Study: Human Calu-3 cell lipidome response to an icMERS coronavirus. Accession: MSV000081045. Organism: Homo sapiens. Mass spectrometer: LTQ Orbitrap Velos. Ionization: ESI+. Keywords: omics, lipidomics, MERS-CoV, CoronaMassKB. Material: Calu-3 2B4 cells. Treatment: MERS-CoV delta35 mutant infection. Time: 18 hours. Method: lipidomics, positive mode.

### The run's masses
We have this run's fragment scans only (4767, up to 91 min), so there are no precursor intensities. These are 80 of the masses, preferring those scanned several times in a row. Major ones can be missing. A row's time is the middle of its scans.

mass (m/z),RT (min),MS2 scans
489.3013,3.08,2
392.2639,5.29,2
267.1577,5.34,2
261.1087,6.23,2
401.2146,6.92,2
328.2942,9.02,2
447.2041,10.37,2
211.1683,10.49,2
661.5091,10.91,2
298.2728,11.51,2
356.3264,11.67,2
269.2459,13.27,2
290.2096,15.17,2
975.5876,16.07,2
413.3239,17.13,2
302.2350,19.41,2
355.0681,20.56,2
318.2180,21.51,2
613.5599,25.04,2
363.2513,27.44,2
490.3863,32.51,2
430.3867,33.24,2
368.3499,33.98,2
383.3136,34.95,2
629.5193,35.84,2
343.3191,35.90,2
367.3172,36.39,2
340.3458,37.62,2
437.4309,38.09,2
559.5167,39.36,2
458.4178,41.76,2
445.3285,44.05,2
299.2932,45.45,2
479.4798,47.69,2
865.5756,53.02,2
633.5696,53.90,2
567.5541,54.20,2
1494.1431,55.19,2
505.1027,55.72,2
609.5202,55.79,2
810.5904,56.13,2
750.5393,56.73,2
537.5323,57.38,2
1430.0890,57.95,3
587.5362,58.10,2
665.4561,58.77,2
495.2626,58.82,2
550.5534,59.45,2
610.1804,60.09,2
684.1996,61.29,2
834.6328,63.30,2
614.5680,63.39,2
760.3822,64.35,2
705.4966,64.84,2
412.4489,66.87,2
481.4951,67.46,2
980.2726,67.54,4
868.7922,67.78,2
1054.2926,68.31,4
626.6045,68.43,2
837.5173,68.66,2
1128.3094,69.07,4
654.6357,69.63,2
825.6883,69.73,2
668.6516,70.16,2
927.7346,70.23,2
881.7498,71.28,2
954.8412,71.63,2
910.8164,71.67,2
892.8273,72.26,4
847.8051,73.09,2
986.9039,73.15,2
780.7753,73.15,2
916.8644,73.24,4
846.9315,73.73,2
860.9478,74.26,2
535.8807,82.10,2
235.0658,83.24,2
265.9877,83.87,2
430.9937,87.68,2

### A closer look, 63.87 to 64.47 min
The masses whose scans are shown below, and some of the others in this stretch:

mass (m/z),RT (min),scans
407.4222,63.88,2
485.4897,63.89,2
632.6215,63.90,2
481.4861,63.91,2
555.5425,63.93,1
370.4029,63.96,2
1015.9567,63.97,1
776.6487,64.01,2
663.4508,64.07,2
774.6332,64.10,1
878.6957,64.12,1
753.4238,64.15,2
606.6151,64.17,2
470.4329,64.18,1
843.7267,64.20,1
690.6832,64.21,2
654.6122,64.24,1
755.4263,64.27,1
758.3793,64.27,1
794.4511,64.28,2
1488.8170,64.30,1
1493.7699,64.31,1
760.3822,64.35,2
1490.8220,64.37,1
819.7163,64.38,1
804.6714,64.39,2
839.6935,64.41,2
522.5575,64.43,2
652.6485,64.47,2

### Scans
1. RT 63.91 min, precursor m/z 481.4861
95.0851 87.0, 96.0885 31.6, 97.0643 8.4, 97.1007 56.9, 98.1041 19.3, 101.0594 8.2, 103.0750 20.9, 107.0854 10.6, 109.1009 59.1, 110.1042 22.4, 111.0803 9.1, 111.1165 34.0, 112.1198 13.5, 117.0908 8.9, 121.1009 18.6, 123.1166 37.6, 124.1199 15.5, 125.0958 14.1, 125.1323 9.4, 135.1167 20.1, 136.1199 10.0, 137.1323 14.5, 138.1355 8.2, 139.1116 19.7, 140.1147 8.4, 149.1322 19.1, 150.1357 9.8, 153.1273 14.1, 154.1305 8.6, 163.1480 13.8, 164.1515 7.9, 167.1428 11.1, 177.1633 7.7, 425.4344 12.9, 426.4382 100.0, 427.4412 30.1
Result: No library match. No formula scored well. By mass alone: 123.1166 C9H15+, 111.1165 C8H15+, 109.1009 C8H13+, 97.1007 C7H13+, 95.0851 C7H11+.

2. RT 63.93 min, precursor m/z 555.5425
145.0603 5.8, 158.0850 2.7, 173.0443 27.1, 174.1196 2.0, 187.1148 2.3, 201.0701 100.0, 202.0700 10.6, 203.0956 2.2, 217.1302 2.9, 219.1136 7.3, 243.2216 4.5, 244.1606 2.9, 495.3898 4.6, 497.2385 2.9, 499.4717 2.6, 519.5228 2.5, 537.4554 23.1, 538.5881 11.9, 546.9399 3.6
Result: Tentative composition C34H71N2O3+. A better scan would help confirm this.

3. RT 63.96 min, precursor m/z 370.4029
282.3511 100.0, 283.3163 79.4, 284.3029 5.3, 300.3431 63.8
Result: The ion is C24H52NO+. A better scan would help confirm this. Much of the strong signal is not assigned to this ion.

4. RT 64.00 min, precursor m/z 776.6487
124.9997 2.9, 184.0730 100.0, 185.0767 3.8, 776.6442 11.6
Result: Ion C44H91NO7P+, likely [M+H]+ of C44H90NO7P; structure open. Likely class: Glycerophospholipids.

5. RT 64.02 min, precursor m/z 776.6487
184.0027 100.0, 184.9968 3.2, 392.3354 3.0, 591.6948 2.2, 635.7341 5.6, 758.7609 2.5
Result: The ion is C44H91NO7P+. A better scan would help confirm this.

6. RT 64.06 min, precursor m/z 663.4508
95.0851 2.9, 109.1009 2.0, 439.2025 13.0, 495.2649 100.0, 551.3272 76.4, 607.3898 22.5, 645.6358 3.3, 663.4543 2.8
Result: Assigned ions: 607.3898 C38H56O4P+, 551.3272 C34H48O4P+, 495.2649 C30H40O4P+. [M+H]+ of C42H63O4P; probably Tris(2,4-di-tert-butylphenyl)phosphate, CC(C)(C)c1ccc(OP(=O)(Oc2ccc(C(C)(C)C)cc2C(C)(C)C)Oc2ccc(C(C)(C)C)cc2C(C)(C)C)c(C(C)(C)C)c1 or a near isomer. Likely class: Organic phosphoric acids and derivatives.
Ranked candidates for C42H63O4P [M+H]+: Tris(2,4-di-tert-butylphenyl)phosphate, CC(C)(C)c1ccc(OP(=O)(Oc2ccc(C(C)(C)C)cc2C(C)(C)C)Oc2ccc(C(C)(C)C)cc2C(C)(C)C)c(C(C)(C)C)c1: 40%; tris(3,5-ditert-butylphenyl) phosphate, CC(C)(C)c1cc(OP(=O)(Oc2cc(C(C)(C)C)cc(C(C)(C)C)c2)Oc2cc(C(C)(C)C)cc(C(C)(C)C)c2)cc(C(C)(C)C)c1: 4%; something else: 56%

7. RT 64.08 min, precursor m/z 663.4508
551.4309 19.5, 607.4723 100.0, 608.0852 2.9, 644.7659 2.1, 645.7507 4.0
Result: The ion is C42H64O4P+. A better scan would help confirm this.

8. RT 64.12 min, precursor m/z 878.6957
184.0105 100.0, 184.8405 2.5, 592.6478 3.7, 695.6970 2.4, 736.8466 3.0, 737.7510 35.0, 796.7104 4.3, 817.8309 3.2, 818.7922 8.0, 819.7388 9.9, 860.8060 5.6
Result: Tentative composition C52H97NO7P+. This ion alone may not settle the call. Much of the strong signal is not assigned to this ion.

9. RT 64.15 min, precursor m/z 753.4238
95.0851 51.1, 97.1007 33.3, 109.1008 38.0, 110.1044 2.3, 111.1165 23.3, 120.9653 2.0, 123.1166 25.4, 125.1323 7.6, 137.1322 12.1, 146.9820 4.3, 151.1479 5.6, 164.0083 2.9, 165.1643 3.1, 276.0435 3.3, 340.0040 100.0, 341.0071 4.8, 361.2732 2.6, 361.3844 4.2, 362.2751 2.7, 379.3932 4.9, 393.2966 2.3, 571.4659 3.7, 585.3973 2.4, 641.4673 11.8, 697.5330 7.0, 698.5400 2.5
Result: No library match. No formula scored well. By mass alone: 123.1166 C9H15+, 111.1165 C8H15+, 109.1008 C8H13+, 97.1007 C7H13+, 95.0851 C7H11+.

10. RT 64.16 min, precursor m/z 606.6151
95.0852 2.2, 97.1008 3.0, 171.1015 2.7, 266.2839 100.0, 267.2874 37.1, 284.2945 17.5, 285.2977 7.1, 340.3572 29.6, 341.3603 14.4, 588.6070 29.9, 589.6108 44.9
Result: Peaks explained: 588.6070 C40H78NO+, 340.3572 C22H46NO+, 284.2945 C18H38NO+, 266.2839 C18H36N+. Ion C40H80NO2+, likely [M+H]+ of C40H79NO2; structure open.

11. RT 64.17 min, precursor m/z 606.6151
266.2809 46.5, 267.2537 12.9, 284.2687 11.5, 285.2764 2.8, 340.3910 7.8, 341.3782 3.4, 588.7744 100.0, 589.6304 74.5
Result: The ion is C40H80NO2+. A better scan would help confirm this. Much of the strong signal is not assigned to this ion.

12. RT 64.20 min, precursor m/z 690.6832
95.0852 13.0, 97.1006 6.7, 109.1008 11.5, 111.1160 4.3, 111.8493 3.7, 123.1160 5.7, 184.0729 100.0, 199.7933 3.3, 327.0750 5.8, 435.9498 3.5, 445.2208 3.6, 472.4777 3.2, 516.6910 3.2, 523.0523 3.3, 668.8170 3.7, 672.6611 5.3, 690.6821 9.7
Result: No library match. No formula scored well. By mass alone: 123.1160 C9H15+, 109.1008 C8H13+, 97.1006 C7H13+, 95.0852 C7H11+.

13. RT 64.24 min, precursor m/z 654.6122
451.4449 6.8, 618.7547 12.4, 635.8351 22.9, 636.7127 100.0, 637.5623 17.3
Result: Reads as inorganic or metal-containing ion.

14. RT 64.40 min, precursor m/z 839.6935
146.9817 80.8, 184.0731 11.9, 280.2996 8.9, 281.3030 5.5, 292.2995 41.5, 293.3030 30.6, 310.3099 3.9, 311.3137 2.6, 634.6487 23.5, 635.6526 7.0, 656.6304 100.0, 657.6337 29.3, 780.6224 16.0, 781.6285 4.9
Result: Fragment formulas: 634.6487 C42H84NO2+, 292.2995 C20H38N+, 146.9817 C2H5NaO4P+. A weak lead: SM 42:0;O2, C47H97N2O6P, [M+Na]+.

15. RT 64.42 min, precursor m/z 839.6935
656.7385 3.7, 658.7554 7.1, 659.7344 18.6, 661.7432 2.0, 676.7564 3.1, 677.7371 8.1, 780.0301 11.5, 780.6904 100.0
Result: Tentative composition C47H97N2NaO6P+. A better scan would help confirm this.

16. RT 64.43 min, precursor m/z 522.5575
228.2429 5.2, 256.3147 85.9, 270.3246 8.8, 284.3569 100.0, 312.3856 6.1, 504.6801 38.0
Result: Tentative composition C35H72NO+. A better scan would help confirm this.

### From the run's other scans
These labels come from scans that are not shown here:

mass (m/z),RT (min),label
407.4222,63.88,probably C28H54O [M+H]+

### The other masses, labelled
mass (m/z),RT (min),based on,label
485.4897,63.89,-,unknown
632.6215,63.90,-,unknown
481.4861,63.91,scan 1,unknown
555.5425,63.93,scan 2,tentatively C34H71N2O3+
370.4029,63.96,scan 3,probably C24H52NO+ (the spectrum may be mixed)
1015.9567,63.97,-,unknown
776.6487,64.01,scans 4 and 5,probably C44H90NO7P [M+H]+
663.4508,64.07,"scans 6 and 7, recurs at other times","likely Tris(2,4-di-tert-butylphenyl)phosphate or an isomer, C42H63O4P [M+H]+, usually a lab contaminant (perhaps background, or a peak's tail)"
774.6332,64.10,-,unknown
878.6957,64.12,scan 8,tentatively C52H97NO7P+ (the spectrum may be mixed)
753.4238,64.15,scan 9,unknown
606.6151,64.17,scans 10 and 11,probably C40H79NO2 [M+H]+
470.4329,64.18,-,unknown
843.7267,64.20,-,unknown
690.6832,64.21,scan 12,unknown
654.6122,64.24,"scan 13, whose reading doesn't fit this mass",unknown
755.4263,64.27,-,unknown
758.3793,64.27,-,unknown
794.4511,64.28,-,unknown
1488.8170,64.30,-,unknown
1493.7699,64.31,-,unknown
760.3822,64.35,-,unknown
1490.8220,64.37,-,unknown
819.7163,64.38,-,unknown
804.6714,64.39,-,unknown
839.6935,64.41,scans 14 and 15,"tentatively SM 42:0;O2, C47H97N2O6P [M+Na]+"
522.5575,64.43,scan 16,tentatively C35H72NO+
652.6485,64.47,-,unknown